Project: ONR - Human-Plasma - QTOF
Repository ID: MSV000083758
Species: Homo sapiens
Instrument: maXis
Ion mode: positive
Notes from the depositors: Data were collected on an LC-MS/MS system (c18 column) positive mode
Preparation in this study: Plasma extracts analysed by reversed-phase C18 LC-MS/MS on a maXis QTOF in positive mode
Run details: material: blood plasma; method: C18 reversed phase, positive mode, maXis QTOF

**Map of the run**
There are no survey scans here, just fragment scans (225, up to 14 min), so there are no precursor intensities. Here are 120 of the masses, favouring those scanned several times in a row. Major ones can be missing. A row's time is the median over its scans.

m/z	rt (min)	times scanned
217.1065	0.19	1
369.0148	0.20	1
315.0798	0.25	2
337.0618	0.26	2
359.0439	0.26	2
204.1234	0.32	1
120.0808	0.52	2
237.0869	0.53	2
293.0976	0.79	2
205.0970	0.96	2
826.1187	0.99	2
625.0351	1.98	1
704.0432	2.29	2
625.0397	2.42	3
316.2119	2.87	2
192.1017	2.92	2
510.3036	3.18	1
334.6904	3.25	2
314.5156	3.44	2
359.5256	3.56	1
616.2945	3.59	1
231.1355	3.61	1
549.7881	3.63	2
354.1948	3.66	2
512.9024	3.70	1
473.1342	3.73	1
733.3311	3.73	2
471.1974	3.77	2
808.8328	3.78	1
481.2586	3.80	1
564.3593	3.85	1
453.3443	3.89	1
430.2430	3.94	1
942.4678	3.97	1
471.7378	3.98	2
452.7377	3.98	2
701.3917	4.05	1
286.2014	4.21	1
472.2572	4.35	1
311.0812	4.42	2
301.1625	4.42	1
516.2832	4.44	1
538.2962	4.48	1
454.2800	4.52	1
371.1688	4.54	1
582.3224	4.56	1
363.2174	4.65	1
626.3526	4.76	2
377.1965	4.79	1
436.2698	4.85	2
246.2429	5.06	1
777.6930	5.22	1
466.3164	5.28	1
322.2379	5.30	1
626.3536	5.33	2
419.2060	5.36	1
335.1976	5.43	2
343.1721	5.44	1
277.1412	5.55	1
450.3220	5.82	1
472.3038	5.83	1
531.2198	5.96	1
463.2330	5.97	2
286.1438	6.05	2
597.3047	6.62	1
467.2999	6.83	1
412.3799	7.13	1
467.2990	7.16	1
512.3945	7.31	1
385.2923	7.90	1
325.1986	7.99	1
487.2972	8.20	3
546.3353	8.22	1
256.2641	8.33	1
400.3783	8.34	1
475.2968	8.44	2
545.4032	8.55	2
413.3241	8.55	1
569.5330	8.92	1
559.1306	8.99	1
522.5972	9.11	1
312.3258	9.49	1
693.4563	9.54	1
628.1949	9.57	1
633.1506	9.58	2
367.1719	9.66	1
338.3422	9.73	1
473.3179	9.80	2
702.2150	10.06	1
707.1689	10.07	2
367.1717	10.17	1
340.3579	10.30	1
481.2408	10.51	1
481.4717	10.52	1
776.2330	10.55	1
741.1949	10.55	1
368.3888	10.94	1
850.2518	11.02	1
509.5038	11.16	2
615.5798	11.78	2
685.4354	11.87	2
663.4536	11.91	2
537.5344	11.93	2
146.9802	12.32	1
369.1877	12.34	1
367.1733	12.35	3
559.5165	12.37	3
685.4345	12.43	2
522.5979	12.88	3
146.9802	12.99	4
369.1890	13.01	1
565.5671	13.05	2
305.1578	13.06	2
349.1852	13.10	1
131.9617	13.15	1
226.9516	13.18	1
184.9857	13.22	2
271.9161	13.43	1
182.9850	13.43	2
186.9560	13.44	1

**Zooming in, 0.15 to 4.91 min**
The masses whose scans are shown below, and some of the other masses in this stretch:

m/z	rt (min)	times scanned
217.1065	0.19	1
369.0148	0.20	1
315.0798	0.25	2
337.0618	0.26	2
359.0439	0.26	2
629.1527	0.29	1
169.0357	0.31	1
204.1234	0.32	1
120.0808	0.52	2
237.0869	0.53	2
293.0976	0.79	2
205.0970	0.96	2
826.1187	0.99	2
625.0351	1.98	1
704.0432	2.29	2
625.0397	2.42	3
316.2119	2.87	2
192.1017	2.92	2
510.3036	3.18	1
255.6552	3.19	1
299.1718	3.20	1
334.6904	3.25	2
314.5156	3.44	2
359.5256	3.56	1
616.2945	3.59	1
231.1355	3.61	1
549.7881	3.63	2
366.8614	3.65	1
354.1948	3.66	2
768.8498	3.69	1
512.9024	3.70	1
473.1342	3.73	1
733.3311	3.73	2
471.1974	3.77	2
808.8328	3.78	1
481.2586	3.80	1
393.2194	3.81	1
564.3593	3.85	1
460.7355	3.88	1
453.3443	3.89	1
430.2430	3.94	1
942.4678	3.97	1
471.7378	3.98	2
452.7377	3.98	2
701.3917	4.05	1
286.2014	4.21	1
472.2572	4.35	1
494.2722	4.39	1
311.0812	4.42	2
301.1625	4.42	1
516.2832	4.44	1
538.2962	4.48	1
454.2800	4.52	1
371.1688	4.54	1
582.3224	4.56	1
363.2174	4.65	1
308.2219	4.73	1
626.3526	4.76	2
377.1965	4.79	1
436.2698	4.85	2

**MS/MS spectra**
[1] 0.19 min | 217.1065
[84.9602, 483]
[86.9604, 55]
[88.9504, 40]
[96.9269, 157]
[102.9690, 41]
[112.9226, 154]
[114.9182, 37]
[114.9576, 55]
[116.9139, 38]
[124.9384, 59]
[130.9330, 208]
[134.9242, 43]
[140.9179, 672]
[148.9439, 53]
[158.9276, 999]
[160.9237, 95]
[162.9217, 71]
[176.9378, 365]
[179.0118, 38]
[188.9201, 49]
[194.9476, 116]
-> Likely inorganic or metal-containing ion. (p = 0.80)

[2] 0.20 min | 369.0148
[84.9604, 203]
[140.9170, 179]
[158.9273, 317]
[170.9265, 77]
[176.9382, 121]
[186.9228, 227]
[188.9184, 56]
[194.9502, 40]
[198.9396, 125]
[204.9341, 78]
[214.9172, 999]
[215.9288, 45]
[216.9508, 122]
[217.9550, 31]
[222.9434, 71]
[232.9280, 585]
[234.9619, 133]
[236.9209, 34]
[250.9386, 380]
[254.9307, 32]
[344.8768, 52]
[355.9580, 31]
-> Likely inorganic or metal-containing ion. (p = 0.80)

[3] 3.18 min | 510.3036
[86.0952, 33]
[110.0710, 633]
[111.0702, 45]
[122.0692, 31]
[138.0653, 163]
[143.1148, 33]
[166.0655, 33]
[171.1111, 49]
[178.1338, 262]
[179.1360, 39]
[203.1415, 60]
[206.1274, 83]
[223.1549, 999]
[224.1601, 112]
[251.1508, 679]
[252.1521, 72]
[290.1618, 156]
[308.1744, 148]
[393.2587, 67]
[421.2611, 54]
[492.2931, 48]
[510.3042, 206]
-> [M+H]+ of C23H39N7O6; a weak lead is CC(C)CC(NC(=O)CNC(=O)C(CC(C)C)NC(=O)C(N)Cc1cnc[nH]1)C(=O)NC(C)C(=O)O or something close to it. (p = 0.52).
Annotated peaks:
  110.0710 C5H8N3+
  138.0653 C6H8N3O+
  178.1338 C10H16N3+
  223.1549 C11H19N4O+
  251.1508 C12H19N4O2+
  290.1618 C14H20N5O2+
  492.2931 C23H38N7O5+ (loss of H2O)
  510.3042 C23H40N7O6+ (precursor)
Possible structures for C23H39N7O6 [M+H]+ (probability):
  CC(C)CC(NC(=O)CNC(=O)C(CC(C)C)NC(=O)C(N)Cc1cnc[nH]1)C(=O)NC(C)C(=O)O, p=0.32
  CCC(C)C(NC(=O)C(N)Cc1cnc[nH]1)C(=O)NCC(=O)NC(CC(C)C)C(=O)NC(C)C(=O)O (in silico), p=0.03
  none of these, p=0.65

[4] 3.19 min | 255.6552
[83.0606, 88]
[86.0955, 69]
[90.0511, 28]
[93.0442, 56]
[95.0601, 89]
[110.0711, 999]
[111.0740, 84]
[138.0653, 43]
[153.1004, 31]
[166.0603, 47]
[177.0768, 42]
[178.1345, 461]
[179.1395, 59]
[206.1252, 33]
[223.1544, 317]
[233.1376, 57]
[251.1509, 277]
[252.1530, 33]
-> No annotation.

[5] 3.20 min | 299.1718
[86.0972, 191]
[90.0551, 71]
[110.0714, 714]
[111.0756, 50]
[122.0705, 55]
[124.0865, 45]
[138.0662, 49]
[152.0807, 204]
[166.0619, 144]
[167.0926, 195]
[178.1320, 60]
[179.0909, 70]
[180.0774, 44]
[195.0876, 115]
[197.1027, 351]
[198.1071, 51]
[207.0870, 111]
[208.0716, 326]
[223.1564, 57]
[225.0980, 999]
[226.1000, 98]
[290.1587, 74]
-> Tentative composition C13H23N4O4+. (p = 0.75).
Annotated peaks:
  86.0972 C5H12N+
  90.0551 C3H8NO2+
  110.0714 C5H8N3+
  122.0705 C6H8N3+
  124.0865 C6H10N3+
  138.0662 C6H8N3O+
  166.0619 C7H8N3O2+
  167.0926 C7H11N4O+
  180.0774 C8H10N3O2+
  195.0876 C8H11N4O2+
  197.1027 C8H13N4O2+
  225.0980 C9H13N4O3+ (loss of C4H10O)

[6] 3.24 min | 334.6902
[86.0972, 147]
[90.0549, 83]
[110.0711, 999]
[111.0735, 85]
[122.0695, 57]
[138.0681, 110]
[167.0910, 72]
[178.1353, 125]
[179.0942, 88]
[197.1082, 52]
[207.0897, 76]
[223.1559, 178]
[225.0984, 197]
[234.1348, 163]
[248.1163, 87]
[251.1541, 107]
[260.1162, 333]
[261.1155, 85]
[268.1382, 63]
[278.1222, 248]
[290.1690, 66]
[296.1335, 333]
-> By mass alone: 110.0711 C5H8N3+, 90.0549 C3H8NO2+.

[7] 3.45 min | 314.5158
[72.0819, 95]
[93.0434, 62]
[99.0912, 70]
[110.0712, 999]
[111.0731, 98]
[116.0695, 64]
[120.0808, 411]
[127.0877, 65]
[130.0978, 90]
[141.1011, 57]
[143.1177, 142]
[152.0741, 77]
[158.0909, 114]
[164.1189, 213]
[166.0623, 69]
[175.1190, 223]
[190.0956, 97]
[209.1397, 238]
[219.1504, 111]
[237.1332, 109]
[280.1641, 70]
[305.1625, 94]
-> By mass alone: 110.0712 C5H8N3+, 99.0912 C5H11N2+.

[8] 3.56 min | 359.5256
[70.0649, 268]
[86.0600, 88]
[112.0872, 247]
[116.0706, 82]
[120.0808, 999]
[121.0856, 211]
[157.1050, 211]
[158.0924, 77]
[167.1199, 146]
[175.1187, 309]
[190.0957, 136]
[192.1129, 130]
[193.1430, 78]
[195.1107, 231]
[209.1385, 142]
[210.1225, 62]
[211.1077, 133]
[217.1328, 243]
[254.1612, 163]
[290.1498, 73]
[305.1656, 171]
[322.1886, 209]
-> By mass alone: 158.0924 C6H12N3O2+, 120.0808 C8H10N+, 116.0706 C5H10NO2+, 112.0872 C5H10N3+, 86.0600 C4H8NO+, 70.0649 C4H8N+.

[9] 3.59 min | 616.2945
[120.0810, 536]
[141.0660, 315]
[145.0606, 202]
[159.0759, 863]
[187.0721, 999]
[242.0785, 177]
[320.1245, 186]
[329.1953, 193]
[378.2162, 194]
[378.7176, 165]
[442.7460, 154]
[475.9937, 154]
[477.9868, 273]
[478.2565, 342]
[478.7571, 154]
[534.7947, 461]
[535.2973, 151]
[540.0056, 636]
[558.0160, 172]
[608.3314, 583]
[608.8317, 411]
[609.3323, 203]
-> By mass alone: 159.0759 C6H11N2O3+, 145.0606 C5H9N2O3+, 141.0660 C6H9N2O2+, 120.0810 C8H10N+.

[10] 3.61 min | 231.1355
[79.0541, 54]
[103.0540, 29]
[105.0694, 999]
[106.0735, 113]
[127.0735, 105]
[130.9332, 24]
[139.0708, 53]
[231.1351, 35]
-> C11H15N6+; most likely C11H14N6 as [M+H]+. No structure assigned. (p = 0.79).
Annotated peaks:
  79.0541 C6H7+
  231.1351 C11H15N6+ (precursor)
Possible structures for C11H14N6 [M+H]+ (probability):
  2-N-[(2-methylphenyl)methyl]-1,3,5-triazine-2,4,6-triamine, Cc1ccccc1CNc1nc(N)nc(N)n1, p=0.50
  2-N-[(4-methylphenyl)methyl]-1,3,5-triazine-2,4,6-triamine, Cc1ccc(CNc2nc(N)nc(N)n2)cc1, p=0.04
  none of these, p=0.46

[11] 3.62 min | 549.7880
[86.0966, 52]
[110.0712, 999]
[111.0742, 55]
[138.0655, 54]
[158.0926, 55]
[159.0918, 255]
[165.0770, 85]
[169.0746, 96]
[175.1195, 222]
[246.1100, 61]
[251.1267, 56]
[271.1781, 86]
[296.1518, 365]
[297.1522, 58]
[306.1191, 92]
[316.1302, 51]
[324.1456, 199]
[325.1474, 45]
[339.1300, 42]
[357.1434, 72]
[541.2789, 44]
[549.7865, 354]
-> By mass alone: 159.0918 C10H11N2+, 158.0926 C6H12N3O2+, 138.0655 C6H8N3O+, 110.0712 C5H8N3+, 86.0966 C5H12N+.

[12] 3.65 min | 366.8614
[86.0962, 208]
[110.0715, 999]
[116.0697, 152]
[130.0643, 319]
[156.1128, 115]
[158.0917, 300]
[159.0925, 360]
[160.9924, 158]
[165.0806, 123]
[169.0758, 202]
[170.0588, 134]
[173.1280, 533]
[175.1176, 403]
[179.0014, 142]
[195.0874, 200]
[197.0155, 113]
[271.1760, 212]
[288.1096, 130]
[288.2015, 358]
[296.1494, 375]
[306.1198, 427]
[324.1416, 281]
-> By mass alone: 156.1128 C7H14N3O+, 110.0715 C5H8N3+, 86.0962 C5H12N+.

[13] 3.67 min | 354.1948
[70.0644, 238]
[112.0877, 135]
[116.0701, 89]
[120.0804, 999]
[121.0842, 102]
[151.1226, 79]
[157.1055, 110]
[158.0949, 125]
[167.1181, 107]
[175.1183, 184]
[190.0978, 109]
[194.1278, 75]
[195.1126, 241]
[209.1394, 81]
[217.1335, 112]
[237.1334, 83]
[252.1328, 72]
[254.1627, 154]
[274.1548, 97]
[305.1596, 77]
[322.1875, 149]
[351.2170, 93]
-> By mass alone: 167.1181 C9H15N2O+, 151.1226 C9H15N2+, 120.0804 C8H10N+, 116.0701 C5H10NO2+.

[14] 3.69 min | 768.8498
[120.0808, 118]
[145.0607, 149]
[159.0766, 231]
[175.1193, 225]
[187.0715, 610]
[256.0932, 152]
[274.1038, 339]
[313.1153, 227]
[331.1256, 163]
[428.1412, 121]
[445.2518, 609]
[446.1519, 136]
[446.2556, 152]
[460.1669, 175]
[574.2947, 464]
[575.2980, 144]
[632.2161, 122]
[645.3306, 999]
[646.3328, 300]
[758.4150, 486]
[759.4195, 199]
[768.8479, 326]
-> By mass alone: 159.0766 C6H11N2O3+, 145.0607 C5H9N2O3+, 120.0808 C8H10N+.

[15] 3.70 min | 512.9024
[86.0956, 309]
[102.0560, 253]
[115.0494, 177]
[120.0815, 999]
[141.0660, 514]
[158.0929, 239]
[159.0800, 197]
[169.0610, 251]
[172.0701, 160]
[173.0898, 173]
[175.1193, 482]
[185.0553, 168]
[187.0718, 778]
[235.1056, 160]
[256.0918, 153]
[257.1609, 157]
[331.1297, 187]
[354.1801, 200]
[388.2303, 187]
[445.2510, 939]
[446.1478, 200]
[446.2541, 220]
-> By mass alone: 169.0610 C7H9N2O3+, 141.0660 C6H9N2O2+.

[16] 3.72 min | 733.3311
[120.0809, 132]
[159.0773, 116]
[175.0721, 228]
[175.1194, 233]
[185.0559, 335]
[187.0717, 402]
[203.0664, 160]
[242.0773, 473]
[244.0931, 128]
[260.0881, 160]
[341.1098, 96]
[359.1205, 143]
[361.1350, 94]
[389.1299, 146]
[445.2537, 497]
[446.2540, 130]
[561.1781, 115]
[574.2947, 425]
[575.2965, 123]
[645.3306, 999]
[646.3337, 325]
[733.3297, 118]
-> By mass alone: 120.0809 C8H10N+.

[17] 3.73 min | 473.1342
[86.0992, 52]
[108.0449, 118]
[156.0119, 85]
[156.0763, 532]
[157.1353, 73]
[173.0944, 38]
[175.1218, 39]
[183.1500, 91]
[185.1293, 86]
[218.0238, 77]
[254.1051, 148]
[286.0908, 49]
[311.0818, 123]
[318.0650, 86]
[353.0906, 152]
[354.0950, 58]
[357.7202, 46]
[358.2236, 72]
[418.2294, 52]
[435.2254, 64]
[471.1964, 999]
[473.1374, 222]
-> C18H25N4O9S+; most likely C18H24N4O9S as [M+H]+. No structure assigned. (p = 0.94). Class: Benzene and substituted derivatives.
Annotated peaks:
  108.0449 C6H6NO+
  156.0119 C6H6NO2S+
  156.0763 C6H10N3O2+
  183.1500 C10H19N2O+
  185.1293 C9H17N2O2+
  254.1051 C9H20NO5S+
  318.0650 C12H16NO7S+
  473.1374 C18H25N4O9S+ (precursor)
Possible structures for C18H24N4O9S [M+H]+ (probability):
  COc1cc(NS(=O)(=O)c2ccc(NC3OC(CO)C(O)C(O)C3O)cc2)nc(OC)n1 (in silico), p=0.21
  none of these, p=0.79

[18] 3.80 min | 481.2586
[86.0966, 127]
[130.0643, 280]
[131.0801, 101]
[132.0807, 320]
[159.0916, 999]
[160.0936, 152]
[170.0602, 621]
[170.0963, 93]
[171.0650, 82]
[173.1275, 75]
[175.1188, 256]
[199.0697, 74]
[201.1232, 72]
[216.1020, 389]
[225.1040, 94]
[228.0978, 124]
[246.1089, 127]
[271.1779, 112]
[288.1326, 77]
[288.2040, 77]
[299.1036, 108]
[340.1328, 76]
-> By mass alone: 170.0963 C12H12N+, 159.0916 C10H11N2+, 132.0807 C9H10N+, 86.0966 C5H12N+. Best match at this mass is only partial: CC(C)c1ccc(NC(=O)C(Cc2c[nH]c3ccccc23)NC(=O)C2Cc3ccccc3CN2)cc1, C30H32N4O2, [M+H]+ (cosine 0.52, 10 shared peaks).

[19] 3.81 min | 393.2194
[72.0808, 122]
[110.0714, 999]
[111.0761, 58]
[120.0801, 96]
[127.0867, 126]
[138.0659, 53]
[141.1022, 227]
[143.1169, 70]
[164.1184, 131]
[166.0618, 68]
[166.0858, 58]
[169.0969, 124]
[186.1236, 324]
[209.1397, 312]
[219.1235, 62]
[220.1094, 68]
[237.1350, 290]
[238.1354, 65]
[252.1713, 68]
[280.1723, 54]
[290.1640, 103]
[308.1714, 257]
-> By mass alone: 169.0969 C8H13N2O2+, 164.1184 C9H14N3+, 141.1022 C7H13N2O+, 138.0659 C6H8N3O+, 127.0867 C6H11N2O+, 120.0801 C8H10N+, 110.0714 C5H8N3+, 72.0808 C4H10N+.

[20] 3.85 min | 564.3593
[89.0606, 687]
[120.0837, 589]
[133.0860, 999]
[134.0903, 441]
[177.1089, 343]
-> Likely dodecaethylene glycol, OCCOCCOCCOCCOCCOCCOCCOCCOCCOCCOCCOCCO (C24H50O13, [M+NH4]+). (p = 0.77).
Annotated peaks:
  89.0606 C4H9O2+ (piece *CCOCCO)
  133.0860 C6H13O3+ (piece *CCOCCOCCO)
Possible structures for C24H50O13 [M+NH4]+ (probability):
  dodecaethylene glycol, OCCOCCOCCOCCOCCOCCOCCOCCOCCOCCOCCOCCO, p=0.77
  OCCOCCOCCOCCOCCOCCCCOCCOCCOCCOCCOCCOO, p=0.06
  COC(COCCOCCOCCOCCOCCOCCOCCOCCOCCOCCO)OC, p=0.06
  none of these, p=0.11

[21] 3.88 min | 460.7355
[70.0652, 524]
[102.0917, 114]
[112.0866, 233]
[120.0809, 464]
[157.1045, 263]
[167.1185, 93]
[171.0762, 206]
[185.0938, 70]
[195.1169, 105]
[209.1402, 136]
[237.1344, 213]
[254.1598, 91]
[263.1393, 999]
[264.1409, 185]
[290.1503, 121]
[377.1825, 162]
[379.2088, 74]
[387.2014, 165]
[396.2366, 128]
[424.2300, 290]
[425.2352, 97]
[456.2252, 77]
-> By mass alone: 171.0762 C7H11N2O3+, 167.1185 C9H15N2O+, 120.0809 C8H10N+, 112.0866 C5H10N3+, 102.0917 C5H12NO+, 70.0652 C4H8N+.

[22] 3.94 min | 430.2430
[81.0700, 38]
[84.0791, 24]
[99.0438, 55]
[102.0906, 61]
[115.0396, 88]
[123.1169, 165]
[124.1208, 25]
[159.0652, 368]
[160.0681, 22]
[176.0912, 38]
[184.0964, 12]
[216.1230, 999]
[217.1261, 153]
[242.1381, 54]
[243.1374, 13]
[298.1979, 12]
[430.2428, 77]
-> Likely COC(=O)CCC(=O)OCCN1C(C)(C)CC(OC(=O)CCC(=O)OC)CC1(C)C (C21H35NO8, [M+H]+). (p = 0.78).
Annotated peaks:
  99.0438 C5H7O2+
  102.0906 C5H12NO+
  115.0396 C5H7O3+ (piece *C(=O)CCC(=O)OC)
  123.1169 C9H15+
  159.0652 C7H11O4+ (piece *CCOC(=O)CCC(=O)OC)
  216.1230 C10H18NO4+
  242.1381 C12H20NO4+
  430.2428 C21H36NO8+ (precursor)
Possible structures for C21H35NO8 [M+H]+ (probability):
  COC(=O)CCC(=O)OCCN1C(C)(C)CC(OC(=O)CCC(=O)OC)CC1(C)C, p=0.78
  none of these, p=0.22

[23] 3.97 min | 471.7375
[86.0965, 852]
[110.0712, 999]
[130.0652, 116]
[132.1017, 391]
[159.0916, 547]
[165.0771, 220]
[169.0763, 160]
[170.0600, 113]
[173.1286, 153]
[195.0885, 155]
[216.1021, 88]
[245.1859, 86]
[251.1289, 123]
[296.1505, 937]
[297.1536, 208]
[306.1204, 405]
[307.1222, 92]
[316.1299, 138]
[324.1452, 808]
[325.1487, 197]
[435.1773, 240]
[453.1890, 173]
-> By mass alone: 173.1286 C8H17N2O2+, 159.0916 C10H11N2+, 132.1017 C6H14NO2+, 130.0652 C9H8N+, 110.0712 C5H8N3+, 86.0965 C5H12N+.

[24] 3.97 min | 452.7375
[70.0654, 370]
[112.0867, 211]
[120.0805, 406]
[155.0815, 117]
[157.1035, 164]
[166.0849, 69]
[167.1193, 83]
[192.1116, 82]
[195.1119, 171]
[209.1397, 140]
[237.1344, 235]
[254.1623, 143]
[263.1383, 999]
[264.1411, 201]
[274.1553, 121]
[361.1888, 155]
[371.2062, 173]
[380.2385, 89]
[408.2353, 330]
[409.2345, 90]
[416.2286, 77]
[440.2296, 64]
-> By mass alone: 155.0815 C7H11N2O2+, 120.0805 C8H10N+, 112.0867 C5H10N3+, 70.0654 C4H8N+.

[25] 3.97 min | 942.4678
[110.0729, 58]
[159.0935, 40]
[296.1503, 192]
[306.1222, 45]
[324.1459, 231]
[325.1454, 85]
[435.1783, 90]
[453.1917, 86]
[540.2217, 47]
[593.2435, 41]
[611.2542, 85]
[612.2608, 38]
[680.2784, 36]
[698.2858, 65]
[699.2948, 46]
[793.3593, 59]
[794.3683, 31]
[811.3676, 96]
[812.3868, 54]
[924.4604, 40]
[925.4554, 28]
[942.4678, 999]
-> Likely CC(C)CC(NC(=O)C(CC(C)C)NC(=O)C(CO)NC(=O)C(C)NC(=O)C(CO)NC(=O)C(CCC(=O)O)NC(=O)C(Cc1c[nH]c2ccccc12)NC(=O)C(N)Cc1cnc[nH]1)C(=O)O or a close isomer (C43H63N11O13, [M+H]+). (p = 0.73).
Annotated peaks:
  324.1459 C17H18N5O2+
  698.2858 C26H40N11O12+
  699.2948 C28H43N8O13+
  794.3683 C34H52N9O13+
  811.3676 C41H49N9O9+•
  924.4604 C43H62N11O12+ (loss of H2O)
  942.4678 C43H64N11O13+ (precursor)

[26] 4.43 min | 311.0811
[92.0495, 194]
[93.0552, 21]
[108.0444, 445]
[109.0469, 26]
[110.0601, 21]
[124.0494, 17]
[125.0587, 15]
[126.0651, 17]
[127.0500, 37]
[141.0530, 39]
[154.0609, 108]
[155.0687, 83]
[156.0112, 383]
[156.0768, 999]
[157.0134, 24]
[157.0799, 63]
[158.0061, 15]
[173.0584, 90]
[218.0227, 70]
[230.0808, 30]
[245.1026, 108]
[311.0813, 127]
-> Likely Sulfadimethoxine, COc1cc(NS(=O)(=O)c2ccc(N)cc2)nc(OC)n1 (C12H14N4O4S, [M+H]+). (p = 0.79).
Annotated peaks:
  92.0495 C6H6N+ (piece *c1ccc(N)cc1)
  108.0444 C6H6NO+
  154.0609 C6H8N3O2+ (piece *Nc1cc(OC)nc(OC)n1)
  156.0112 C6H6NO2S+ (piece *S(=O)(=O)c1ccc(N)cc1)
  156.0768 C6H10N3O2+ (piece *Nc1cc(OC)nc(OC)n1)
  218.0227 C6H8N3O4S+ (piece *S(=O)(=O)Nc1cc(OC)nc(OC)n1)
  245.1026 C12H13N4O2+ (loss of H2O2S)
  311.0813 C12H15N4O4S+ (precursor)
Possible structures for C12H14N4O4S [M+H]+ (probability):
  Sulfadimethoxine, COc1cc(NS(=O)(=O)c2ccc(N)cc2)nc(OC)n1, p=0.79
  sulphamoprine, COc1cc(OC)nc(NS(=O)(=O)c2ccc(N)cc2)n1, p=0.09
  Sulfadoxine, COc1ncnc(NS(=O)(=O)c2ccc(N)cc2)c1OC, p=0.05
  none of these, p=0.07

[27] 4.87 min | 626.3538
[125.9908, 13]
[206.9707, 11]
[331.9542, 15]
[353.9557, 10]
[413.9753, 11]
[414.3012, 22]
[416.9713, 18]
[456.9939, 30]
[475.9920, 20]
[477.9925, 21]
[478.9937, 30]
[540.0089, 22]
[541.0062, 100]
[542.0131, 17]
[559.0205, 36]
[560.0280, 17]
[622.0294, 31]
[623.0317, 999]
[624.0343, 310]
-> Composition C32H52NO11+; not identified further. Some main peaks are unassigned, so the spectrum may be mixed.

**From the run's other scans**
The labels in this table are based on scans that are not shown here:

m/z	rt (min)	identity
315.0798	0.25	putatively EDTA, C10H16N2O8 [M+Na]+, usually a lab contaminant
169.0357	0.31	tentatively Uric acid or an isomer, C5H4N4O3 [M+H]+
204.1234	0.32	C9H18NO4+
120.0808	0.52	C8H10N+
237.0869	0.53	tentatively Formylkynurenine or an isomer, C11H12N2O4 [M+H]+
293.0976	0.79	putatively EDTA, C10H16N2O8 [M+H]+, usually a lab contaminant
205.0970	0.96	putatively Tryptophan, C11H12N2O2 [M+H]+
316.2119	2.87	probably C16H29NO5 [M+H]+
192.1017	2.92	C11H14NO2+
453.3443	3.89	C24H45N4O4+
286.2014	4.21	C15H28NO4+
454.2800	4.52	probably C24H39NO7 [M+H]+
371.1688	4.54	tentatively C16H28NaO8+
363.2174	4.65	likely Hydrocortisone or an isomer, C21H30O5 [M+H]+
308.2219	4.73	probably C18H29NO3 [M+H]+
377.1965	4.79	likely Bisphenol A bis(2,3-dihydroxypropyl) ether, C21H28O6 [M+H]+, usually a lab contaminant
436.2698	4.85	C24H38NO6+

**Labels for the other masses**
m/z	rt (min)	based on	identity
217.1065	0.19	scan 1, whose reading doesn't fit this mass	no label
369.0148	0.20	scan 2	probably an inorganic or metal-containing ion
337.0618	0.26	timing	probably [M+2Na-H]+ of the molecule that gives 315.0798 (putatively EDTA), usually a lab contaminant
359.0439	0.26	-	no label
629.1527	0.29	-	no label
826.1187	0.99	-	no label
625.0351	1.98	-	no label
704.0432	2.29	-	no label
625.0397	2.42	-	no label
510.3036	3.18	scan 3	tentatively CC(C)CC(NC(=O)CNC(=O)C(CC(C)C)NC(=O)C(N)Cc1cnc[nH]1)C(=O)NC(C)C(=O)O or an isomer, C23H39N7O6 [M+H]+
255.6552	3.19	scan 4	no label
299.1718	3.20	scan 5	tentatively C13H23N4O4+
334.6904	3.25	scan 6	no label
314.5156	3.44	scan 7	no label
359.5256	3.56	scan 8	no label
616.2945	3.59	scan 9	no label
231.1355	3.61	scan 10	probably C11H14N6 [M+H]+
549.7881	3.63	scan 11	no label
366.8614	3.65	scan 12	no label
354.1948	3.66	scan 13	no label
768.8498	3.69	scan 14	no label
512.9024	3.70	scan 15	no label
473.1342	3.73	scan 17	probably C18H24N4O9S [M+H]+
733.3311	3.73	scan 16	no label
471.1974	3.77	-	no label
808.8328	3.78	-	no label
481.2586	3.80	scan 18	no label
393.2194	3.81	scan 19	no label
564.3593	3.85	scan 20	likely dodecaethylene glycol, C24H50O13 [M+NH4]+, usually a lab contaminant
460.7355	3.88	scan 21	no label
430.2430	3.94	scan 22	likely COC(=O)CCC(=O)OCCN1C(C)(C)CC(OC(=O)CCC(=O)OC)CC1(C)C, C21H35NO8 [M+H]+, usually a lab contaminant
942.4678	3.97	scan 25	likely CC(C)CC(NC(=O)C(CC(C)C)NC(=O)C(CO)NC(=O)C(C)NC(=O)C(CO)NC(=O)C(CCC(=O)O)NC(=O)C(Cc1c[nH]c2ccccc12)NC(=O)C(N)Cc1cnc[nH]1)C(=O)O or an isomer, C43H63N11O13 [M+H]+
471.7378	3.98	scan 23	no label
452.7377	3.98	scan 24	no label
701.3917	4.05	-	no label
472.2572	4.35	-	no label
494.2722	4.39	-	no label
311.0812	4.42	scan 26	likely Sulfadimethoxine, C12H14N4O4S [M+H]+, often an added standard
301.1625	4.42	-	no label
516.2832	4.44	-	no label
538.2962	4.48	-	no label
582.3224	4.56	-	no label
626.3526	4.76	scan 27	probably C32H52NO11+ (the spectrum may be mixed)

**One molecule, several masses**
- At 0.25 min, 2 masses probably come from one molecule, putatively EDTA (C10H16N2O8), usually a lab contaminant: 315.0798 [M+Na]+ and 337.0618 [M+2Na-H]+.